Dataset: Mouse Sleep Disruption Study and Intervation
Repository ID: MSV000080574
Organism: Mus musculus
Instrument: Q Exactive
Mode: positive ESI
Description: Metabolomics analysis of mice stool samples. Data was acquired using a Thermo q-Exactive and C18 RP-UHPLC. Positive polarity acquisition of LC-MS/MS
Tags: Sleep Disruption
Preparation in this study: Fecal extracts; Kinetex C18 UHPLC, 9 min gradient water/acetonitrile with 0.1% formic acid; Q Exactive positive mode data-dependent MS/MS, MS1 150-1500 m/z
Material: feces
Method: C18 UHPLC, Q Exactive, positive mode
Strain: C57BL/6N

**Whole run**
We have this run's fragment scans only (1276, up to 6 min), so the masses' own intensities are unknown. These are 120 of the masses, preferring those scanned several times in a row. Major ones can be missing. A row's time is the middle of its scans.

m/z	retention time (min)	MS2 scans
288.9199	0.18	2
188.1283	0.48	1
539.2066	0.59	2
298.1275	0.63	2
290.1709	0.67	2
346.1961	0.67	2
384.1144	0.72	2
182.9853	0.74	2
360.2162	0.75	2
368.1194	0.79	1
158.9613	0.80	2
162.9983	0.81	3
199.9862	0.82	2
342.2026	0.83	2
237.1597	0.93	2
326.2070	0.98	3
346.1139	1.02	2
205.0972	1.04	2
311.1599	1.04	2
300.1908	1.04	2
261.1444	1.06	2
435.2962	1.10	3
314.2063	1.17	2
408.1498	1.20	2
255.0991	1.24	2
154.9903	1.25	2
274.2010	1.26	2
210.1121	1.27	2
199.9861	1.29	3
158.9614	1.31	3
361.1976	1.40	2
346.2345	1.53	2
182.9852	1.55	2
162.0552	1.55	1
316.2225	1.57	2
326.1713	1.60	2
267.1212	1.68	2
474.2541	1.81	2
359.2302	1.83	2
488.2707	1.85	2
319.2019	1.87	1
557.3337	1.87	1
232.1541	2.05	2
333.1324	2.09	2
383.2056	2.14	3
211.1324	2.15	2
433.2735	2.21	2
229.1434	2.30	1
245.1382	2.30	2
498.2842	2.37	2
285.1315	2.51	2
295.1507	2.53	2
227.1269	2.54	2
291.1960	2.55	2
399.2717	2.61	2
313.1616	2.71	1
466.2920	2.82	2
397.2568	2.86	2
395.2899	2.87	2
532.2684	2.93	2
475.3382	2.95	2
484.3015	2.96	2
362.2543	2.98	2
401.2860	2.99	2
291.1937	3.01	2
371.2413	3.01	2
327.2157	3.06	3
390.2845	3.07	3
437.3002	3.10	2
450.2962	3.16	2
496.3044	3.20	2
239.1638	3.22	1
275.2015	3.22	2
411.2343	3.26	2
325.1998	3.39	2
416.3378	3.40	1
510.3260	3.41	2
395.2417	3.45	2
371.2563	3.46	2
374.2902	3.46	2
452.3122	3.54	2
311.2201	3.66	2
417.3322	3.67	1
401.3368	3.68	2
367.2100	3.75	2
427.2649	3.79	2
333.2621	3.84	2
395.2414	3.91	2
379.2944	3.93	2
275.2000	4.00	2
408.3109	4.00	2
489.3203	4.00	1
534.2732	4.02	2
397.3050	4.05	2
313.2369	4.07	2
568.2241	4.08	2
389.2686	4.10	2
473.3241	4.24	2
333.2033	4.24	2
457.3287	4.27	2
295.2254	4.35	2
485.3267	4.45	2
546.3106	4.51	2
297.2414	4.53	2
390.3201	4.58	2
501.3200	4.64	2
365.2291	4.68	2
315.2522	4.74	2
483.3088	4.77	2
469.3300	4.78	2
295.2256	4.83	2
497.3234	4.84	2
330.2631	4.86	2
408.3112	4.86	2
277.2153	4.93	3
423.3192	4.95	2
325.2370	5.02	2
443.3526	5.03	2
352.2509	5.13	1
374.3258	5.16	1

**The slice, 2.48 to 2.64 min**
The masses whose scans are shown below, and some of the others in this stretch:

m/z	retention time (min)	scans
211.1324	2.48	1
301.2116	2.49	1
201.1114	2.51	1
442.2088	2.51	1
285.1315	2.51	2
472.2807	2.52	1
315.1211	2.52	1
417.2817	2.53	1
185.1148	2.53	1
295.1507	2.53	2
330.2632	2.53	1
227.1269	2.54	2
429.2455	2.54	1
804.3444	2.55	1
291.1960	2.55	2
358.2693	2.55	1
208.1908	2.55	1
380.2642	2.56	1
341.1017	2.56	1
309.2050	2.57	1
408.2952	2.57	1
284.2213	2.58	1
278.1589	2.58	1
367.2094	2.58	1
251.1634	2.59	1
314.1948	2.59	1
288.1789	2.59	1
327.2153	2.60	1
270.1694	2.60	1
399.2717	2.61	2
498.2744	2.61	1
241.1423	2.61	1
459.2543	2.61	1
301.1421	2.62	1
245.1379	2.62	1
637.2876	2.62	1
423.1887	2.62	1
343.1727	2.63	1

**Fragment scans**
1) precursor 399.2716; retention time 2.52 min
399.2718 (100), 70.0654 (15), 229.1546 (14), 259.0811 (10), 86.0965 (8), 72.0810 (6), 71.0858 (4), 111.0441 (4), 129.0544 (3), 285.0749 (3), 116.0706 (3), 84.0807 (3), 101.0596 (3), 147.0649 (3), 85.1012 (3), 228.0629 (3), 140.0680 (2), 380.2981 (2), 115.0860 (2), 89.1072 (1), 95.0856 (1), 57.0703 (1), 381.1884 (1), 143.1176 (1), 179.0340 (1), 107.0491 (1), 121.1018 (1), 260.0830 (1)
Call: Small ions: 116.0706 C5H10NO2+, 115.0860 C5H11N2O+, 95.0856 C7H11+, 89.1072 C4H13N2+, 86.0965 C5H12N+, 85.1012 C6H13+, 84.0807 C5H10N+, 72.0810 C4H10N+, 71.0858 C5H11+, 70.0654 C4H8N+, 57.0703 C4H9+.

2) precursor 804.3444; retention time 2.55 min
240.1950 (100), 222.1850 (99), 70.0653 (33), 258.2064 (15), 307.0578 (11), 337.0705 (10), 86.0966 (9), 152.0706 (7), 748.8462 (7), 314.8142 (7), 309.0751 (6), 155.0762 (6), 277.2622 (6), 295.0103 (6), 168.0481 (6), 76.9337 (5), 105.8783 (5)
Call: Small ions: 86.0966 C5H12N+, 70.0653 C4H8N+.

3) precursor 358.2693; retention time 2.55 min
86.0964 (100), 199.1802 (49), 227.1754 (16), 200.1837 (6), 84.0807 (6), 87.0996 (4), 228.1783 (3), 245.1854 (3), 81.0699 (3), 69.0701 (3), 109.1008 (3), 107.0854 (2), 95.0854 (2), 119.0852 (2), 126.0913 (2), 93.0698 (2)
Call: Likely formula C18H35N3O4 ([M+H]+, ion C18H36N3O4+). (p = 0.97).
Peak assignments: m/z 227.1754 C12H23N2O2+; m/z 199.1802 C11H23N2O+; m/z 86.0964 C5H12N+; m/z 84.0807 C5H10N+
Candidates for C18H35N3O4 [M+H]+, with the chance of each: Leu-leu-leu, CC(C)CC(N)C(=O)NC(CC(C)C)C(=O)NC(CC(C)C)C(=O)O: 0.15; Ile-Ile-Ile, CCC(C)C(N)C(=O)NC(C(=O)NC(C(=O)O)C(C)CC)C(C)CC: 0.04; other: 0.81

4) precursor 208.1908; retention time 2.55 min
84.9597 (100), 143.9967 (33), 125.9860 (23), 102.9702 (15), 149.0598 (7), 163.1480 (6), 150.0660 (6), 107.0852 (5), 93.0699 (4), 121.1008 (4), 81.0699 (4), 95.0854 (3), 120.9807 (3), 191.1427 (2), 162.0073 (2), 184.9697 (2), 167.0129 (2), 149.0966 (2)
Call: Tentative composition C10H26NO3+. The call may need more than this one scan. Much of the strong signal is not assigned to this ion.

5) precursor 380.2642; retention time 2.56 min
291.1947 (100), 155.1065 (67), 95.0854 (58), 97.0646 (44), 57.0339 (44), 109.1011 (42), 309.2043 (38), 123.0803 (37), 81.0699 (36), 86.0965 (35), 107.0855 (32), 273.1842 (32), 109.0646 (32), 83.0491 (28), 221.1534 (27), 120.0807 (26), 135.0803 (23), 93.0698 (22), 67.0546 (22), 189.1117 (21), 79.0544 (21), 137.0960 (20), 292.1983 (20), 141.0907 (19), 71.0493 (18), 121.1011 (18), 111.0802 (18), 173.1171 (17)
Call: Tentative composition C18H38NO7+. (p = 0.78).
Peak assignments: m/z 309.2043 C18H29O4+; m/z 291.1947 C18H27O3+; m/z 189.1117 C9H17O4+; m/z 173.1171 C9H17O3+; m/z 155.1065 C9H15O2+; m/z 141.0907 C8H13O2+; m/z 137.0960 C9H13O+; m/z 135.0803 C9H11O+; m/z 123.0803 C8H11O+; m/z 111.0802 C7H11O+; m/z 109.1011 C8H13+; m/z 109.0646 C7H9O+; m/z 107.0855 C8H11+; m/z 97.0646 C6H9O+; m/z 95.0854 C7H11+; m/z 93.0698 C7H9+; m/z 83.0491 C5H7O+; m/z 81.0699 C6H9+; m/z 79.0544 C6H7+; m/z 71.0493 C4H7O+; m/z 67.0546 C5H7+; m/z 57.0339 C3H5O+

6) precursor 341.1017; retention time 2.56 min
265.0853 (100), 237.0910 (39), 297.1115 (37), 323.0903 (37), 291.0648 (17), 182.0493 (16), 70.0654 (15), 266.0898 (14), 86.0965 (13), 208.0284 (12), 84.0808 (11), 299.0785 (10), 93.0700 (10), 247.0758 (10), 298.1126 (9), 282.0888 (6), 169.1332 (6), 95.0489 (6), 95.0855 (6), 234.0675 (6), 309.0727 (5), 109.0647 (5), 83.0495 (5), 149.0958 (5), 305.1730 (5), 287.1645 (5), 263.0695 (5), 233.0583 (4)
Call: Precursor loses H2O to 323.0903, CO2 to 297.1115. Small ions: 95.0855 C7H11+, 93.0700 C7H9+, 86.0965 C5H12N+, 84.0808 C5H10N+, 70.0654 C4H8N+.

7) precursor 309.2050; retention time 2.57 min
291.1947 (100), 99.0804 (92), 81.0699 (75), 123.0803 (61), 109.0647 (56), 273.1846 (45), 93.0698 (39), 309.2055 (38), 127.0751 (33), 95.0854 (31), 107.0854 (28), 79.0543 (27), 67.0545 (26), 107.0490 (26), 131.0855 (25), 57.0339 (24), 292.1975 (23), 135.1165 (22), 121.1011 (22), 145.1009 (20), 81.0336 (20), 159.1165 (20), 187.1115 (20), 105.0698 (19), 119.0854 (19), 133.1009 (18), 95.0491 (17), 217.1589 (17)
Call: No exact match. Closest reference: FA 18:2;O3 ([M+H-2H2O]+ 293.2111), shifted by +15.9949 (+O). (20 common, 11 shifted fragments) Ion formula C18H29O4+. The link is tentative.
Peak assignments: m/z 309.2055 C18H29O4+ precursor; m/z 291.1947 C18H27O3+ loss of H2O; m/z 273.1846 C18H25O2+ loss of 2 H2O; m/z 159.1165 C12H15+; m/z 145.1009 C11H13+; m/z 135.1165 C10H15+; m/z 133.1009 C10H13+; m/z 131.0855 C10H11+; m/z 123.0803 C8H11O+; m/z 119.0854 C9H11+; m/z 109.0647 C7H9O+; m/z 107.0854 C8H11+; m/z 107.0490 C7H7O+; m/z 105.0698 C8H9+; m/z 99.0804 C6H11O+; m/z 95.0854 C7H11+; m/z 95.0491 C6H7O+; m/z 93.0698 C7H9+; m/z 81.0699 C6H9+; m/z 79.0543 C6H7+; m/z 67.0545 C5H7+

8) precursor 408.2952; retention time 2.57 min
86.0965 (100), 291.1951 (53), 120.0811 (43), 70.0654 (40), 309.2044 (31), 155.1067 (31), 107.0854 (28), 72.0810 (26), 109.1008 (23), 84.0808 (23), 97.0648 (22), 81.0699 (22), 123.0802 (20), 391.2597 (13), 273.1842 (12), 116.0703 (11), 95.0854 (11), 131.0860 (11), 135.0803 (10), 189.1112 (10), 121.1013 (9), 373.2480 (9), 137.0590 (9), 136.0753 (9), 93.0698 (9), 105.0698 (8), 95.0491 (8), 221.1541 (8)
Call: Tentative formulas, best first: C20H42NO7+ 0.51. Assuming C20H42NO7+: fragment formulas: 309.2044 C18H29O4+, 291.1951 C18H27O3+, 221.1541 C14H21O2+, 189.1112 C9H17O4+, 155.1067 C9H15O2+, 137.0590 C8H9O2+, 135.0803 C9H11O+, 131.0860 C10H11+, 123.0802 C8H11O+, 109.1008 C8H13+, 107.0854 C8H11+, 105.0698 C8H9+, 97.0648 C6H9O+, 95.0854 C7H11+, 95.0491 C6H7O+, 93.0698 C7H9+, 81.0699 C6H9+.

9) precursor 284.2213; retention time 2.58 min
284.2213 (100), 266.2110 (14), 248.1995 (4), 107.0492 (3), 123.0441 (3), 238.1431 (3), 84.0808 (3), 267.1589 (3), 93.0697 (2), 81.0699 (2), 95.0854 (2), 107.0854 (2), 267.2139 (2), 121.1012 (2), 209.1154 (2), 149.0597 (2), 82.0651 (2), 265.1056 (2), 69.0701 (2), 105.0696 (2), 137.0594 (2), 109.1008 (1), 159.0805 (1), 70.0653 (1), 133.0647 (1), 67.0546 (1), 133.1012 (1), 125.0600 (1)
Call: Likely formula C16H29NO3 ([M+H]+, ion C16H30NO3+). (p = 0.78).
Peak assignments: m/z 284.2213 C16H30NO3+ precursor; m/z 266.2110 C16H28NO2+ loss of H2O; m/z 248.1995 C16H26NO+ loss of 2 H2O; m/z 149.0597 C9H9O2+; m/z 137.0594 C8H9O2+; m/z 133.1012 C10H13+; m/z 133.0647 C9H9O+; m/z 125.0600 C7H9O2+; m/z 123.0441 C7H7O2+; m/z 109.1008 C8H13+; m/z 107.0854 C8H11+; m/z 107.0492 C7H7O+; m/z 105.0696 C8H9+; m/z 95.0854 C7H11+; m/z 93.0697 C7H9+; m/z 84.0808 C5H10N+; m/z 82.0651 C5H8N+; m/z 81.0699 C6H9+; m/z 70.0653 C4H8N+; m/z 69.0701 C5H9+; m/z 67.0546 C5H7+

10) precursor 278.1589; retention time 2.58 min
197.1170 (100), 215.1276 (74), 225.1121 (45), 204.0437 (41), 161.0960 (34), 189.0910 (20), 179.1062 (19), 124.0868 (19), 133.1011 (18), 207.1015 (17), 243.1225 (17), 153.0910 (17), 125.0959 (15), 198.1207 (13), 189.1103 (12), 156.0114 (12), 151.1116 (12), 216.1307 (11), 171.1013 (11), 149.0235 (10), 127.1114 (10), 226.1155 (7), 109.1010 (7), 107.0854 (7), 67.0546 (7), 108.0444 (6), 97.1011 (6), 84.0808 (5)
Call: Likely formula C12H20O6 ([M+NH4]+, ion C12H24NO6+). (p = 0.96).
Peak assignments: m/z 243.1225 C12H19O5+ loss of H2O + NH3; m/z 225.1121 C12H17O4+ loss of 2 H2O + NH3; m/z 215.1276 C11H19O4+ loss of CH5NO2; m/z 207.1015 C12H15O3+; m/z 197.1170 C11H17O3+; m/z 189.1103 C9H17O4+ loss of C3H7NO2; m/z 189.0910 C12H13O2+; m/z 179.1062 C11H15O2+; m/z 171.1013 C9H15O3+; m/z 161.0960 C11H13O+; m/z 153.0910 C9H13O2+; m/z 151.1116 C10H15O+; m/z 149.0235 C8H5O3+; m/z 133.1011 C10H13+; m/z 127.1114 C8H15O+; m/z 125.0959 C8H13O+; m/z 109.1010 C8H13+; m/z 107.0854 C8H11+; m/z 97.1011 C7H13+; m/z 67.0546 C5H7+
Candidates for C12H20O6 [M+NH4]+, with the chance of each: O=C(O)CCCCCCCC(=O)CC(O)C(=O)O (in silico): 0.14; 8-[(2S,4S)-2,4-dihydroxy-3-oxooxolan-2-yl]octanoic acid, O=C(O)CCCCCCCC1(O)OCC(O)C1=O: 0.09; other: 0.77

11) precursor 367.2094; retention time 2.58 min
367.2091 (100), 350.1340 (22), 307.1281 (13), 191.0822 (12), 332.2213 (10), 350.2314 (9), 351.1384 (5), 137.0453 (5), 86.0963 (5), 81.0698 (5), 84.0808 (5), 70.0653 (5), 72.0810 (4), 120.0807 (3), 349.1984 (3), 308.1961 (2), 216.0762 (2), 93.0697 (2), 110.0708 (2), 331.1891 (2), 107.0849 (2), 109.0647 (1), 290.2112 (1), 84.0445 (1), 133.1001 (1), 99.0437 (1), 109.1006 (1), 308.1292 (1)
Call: Precursor loses H2O to 349.1984. Small ions: 120.0807 C8H10N+, 93.0697 C7H9+, 86.0963 C5H12N+, 84.0808 C5H10N+, 84.0445 C4H6NO+, 81.0698 C6H9+, 72.0810 C4H10N+, 70.0653 C4H8N+.

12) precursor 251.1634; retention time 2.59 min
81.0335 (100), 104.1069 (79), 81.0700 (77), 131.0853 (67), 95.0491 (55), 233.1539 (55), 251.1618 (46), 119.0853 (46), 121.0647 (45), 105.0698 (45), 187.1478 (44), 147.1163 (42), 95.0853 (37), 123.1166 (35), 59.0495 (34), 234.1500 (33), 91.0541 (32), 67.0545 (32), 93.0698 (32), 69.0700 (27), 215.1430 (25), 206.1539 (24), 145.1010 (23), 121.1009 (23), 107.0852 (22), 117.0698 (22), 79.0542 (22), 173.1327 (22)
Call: Composition C15H23O3+; not identified further. (p = 1.00).
Peak assignments: m/z 251.1618 C15H23O3+ precursor; m/z 233.1539 C15H21O2+ loss of H2O; m/z 215.1430 C15H19O+ loss of 2 H2O; m/z 187.1478 C14H19+ loss of CH2O2 + H2O; m/z 173.1327 C13H17+ loss of C2H6O3; m/z 147.1163 C11H15+; m/z 145.1010 C11H13+; m/z 131.0853 C10H11+; m/z 123.1166 C9H15+; m/z 121.0647 C8H9O+; m/z 119.0853 C9H11+; m/z 117.0698 C9H9+; m/z 107.0852 C8H11+; m/z 105.0698 C8H9+; m/z 95.0853 C7H11+; m/z 95.0491 C6H7O+; m/z 93.0698 C7H9+; m/z 91.0541 C7H7+; m/z 81.0700 C6H9+; m/z 81.0335 C5H5O+; m/z 79.0542 C6H7+; m/z 69.0700 C5H9+; m/z 67.0545 C5H7+; m/z 59.0495 C3H7O+
Candidates for C15H22O3 [M+H]+, with the chance of each: 11-(furan-2-yl)undec-9-enoic acid, O=C(O)CCCCCCCC=CCc1ccco1: 0.18; other: 0.82

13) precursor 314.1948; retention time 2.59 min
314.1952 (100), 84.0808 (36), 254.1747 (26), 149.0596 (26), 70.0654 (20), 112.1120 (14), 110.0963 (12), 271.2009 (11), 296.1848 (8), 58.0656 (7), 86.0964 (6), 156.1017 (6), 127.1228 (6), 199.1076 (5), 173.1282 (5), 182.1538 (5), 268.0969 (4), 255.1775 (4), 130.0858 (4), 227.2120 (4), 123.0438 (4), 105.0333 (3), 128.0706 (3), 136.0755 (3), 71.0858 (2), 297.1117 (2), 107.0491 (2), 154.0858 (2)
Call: Precursor loses H2O to 296.1848, C2H4O2 to 254.1747, C5H8O4 to 182.1538. Small ions: 127.1228 C7H15N2+, 112.1120 C7H14N+, 110.0963 C7H12N+, 86.0964 C5H12N+, 84.0808 C5H10N+, 71.0858 C5H11+, 70.0654 C4H8N+, 58.0656 C3H8N+.

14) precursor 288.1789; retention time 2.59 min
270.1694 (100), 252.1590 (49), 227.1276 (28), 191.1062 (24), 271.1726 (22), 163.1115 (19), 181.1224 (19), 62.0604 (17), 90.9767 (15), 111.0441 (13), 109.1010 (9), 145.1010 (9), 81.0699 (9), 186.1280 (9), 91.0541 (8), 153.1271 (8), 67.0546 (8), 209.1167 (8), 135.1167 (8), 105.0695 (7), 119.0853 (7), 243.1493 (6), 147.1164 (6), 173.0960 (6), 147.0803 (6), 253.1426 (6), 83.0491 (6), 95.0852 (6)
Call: Likely formula C14H25NO5 ([M+H]+, ion C14H26NO5+). (p = 0.97).
Peak assignments: m/z 270.1694 C14H24NO4+ loss of H2O; m/z 253.1426 C14H21O4+ loss of H2O + NH3; m/z 252.1590 C14H22NO3+ loss of 2 H2O; m/z 227.1276 C12H19O4+ loss of C2H7NO; m/z 209.1167 C12H17O3+; m/z 191.1062 C12H15O2+; m/z 186.1280 C13H16N+; m/z 181.1224 C11H17O2+; m/z 173.0960 C12H13O+; m/z 163.1115 C11H15O+; m/z 153.1271 C10H17O+; m/z 147.1164 C11H15+; m/z 147.0803 C10H11O+; m/z 145.1010 C11H13+; m/z 135.1167 C10H15+; m/z 119.0853 C9H11+; m/z 111.0441 C6H7O2+; m/z 109.1010 C8H13+; m/z 105.0695 C8H9+; m/z 95.0852 C7H11+; m/z 91.0541 C7H7+; m/z 83.0491 C5H7O+; m/z 81.0699 C6H9+; m/z 67.0546 C5H7+; m/z 62.0604 C2H8NO+
Candidates for C14H25NO5 [M+H]+, with the chance of each: O=C(O)CCCCCCCC(=O)CCC(=O)NCCO: 0.31; other: 0.69

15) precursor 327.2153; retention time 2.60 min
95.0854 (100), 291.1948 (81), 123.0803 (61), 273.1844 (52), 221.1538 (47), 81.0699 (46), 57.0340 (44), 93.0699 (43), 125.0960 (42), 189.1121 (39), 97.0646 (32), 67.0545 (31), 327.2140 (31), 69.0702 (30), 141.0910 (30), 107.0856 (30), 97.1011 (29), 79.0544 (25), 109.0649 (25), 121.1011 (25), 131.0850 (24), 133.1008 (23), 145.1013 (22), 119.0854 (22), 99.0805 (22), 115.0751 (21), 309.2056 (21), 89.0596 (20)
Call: Composition C18H31O5+; not identified further. (p = 1.00).
Peak assignments: m/z 327.2140 C18H31O5+ precursor; m/z 309.2056 C18H29O4+ loss of H2O; m/z 291.1948 C18H27O3+ loss of 2 H2O; m/z 273.1844 C18H25O2+ loss of 3 H2O; m/z 221.1538 C14H21O2+; m/z 189.1121 C9H17O4+; m/z 145.1013 C11H13+; m/z 141.0910 C8H13O2+; m/z 133.1008 C10H13+; m/z 131.0850 C10H11+; m/z 125.0960 C8H13O+; m/z 123.0803 C8H11O+; m/z 119.0854 C9H11+; m/z 115.0751 C6H11O2+; m/z 109.0649 C7H9O+; m/z 107.0856 C8H11+; m/z 99.0805 C6H11O+; m/z 97.1011 C7H13+; m/z 97.0646 C6H9O+; m/z 95.0854 C7H11+; m/z 93.0699 C7H9+; m/z 81.0699 C6H9+; m/z 79.0544 C6H7+; m/z 69.0702 C5H9+; m/z 67.0545 C5H7+; m/z 57.0340 C3H5O+

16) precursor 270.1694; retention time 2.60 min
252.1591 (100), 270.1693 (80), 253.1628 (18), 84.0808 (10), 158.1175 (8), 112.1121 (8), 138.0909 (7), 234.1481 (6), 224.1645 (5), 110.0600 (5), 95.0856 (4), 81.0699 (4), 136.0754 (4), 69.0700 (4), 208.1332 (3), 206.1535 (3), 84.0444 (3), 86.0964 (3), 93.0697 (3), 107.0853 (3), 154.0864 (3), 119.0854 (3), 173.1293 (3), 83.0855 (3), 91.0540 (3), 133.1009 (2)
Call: Appears at about the same time as scan 14, and the two masses fit one molecule, C14H25NO5, as [M+H]+ there and [M+H-H2O]+ here. The ion is then C14H24NO4+.
Peak assignments: m/z 270.1693 C14H24NO4+ precursor; m/z 252.1591 C14H22NO3+ loss of H2O; m/z 234.1481 C14H20NO2+ loss of 2 H2O; m/z 224.1645 C13H22NO2+ loss of CH2O2; m/z 158.1175 C8H16NO2+; m/z 138.0909 C8H12NO+; m/z 136.0754 C8H10NO+; m/z 112.1121 C7H14N+; m/z 110.0600 C6H8NO+; m/z 95.0856 C7H11+; m/z 84.0808 C5H10N+; m/z 81.0699 C6H9+

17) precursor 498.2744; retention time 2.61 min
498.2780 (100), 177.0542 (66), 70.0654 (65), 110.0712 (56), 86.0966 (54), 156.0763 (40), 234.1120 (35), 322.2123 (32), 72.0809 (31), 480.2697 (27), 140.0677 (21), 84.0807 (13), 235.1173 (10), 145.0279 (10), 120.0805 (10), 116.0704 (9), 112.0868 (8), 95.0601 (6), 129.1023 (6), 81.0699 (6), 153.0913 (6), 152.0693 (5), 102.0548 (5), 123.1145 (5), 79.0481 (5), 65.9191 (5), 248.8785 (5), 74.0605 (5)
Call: Small ions: 116.0704 C5H10NO2+, 102.0548 C4H8NO2+, 86.0966 C5H12N+, 84.0807 C5H10N+, 81.0699 C6H9+, 74.0605 C3H8NO+, 72.0809 C4H10N+, 70.0654 C4H8N+.

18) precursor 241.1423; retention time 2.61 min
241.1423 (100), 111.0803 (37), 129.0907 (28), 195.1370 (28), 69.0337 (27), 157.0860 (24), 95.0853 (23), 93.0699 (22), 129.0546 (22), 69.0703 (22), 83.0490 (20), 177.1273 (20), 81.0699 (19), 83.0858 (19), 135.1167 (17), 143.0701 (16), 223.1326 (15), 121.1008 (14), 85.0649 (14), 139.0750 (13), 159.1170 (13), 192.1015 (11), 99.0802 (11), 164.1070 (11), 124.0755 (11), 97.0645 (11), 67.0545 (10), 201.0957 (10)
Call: Precursor loses H2O to 223.1326, CH2O2 to 195.1370, CH2O2 + H2O to 177.1273, C6H10O4 to 95.0853. Small ions: 135.1167 C10H15+, 93.0699 C7H9+, 83.0858 C6H11+, 81.0699 C6H9+, 69.0703 C5H9+, 67.0545 C5H7+.

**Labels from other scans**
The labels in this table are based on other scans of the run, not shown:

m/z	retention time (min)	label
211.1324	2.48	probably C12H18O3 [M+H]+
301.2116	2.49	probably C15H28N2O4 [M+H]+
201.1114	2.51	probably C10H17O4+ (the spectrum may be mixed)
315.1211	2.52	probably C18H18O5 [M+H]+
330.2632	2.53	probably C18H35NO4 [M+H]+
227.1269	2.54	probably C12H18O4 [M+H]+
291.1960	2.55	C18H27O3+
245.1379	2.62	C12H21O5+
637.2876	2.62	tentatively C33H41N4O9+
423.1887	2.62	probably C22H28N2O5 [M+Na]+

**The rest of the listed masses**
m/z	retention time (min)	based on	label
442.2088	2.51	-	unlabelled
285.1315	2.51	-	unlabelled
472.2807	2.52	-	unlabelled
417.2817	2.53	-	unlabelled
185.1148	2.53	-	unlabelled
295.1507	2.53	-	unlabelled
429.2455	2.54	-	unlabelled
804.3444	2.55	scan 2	unlabelled
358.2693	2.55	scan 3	probably C18H35N3O4 [M+H]+
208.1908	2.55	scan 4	tentatively C10H26NO3+ (the spectrum may be mixed)
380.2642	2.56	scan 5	tentatively C18H38NO7+
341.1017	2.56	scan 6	unlabelled
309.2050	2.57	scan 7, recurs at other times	C18H29O4+ (perhaps background, or a peak's tail)
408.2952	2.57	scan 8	unlabelled
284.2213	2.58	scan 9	probably C16H29NO3 [M+H]+
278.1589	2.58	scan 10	probably C12H20O6 [M+NH4]+
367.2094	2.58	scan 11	unlabelled
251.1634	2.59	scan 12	C15H23O3+
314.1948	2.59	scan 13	unlabelled
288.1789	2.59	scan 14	probably C14H25NO5 [M+H]+
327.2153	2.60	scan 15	C18H31O5+
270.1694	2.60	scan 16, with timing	probably [M+H-H2O]+ of the molecule that gives 288.1789 (C14H25NO5)
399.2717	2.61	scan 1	unlabelled
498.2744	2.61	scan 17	unlabelled
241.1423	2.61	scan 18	unlabelled
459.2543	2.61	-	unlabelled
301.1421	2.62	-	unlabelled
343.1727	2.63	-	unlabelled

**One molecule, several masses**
- At 2.59 min, 2 masses probably come from one molecule, C14H25NO5: 288.1789 [M+H]+ and 270.1694 [M+H-H2O]+.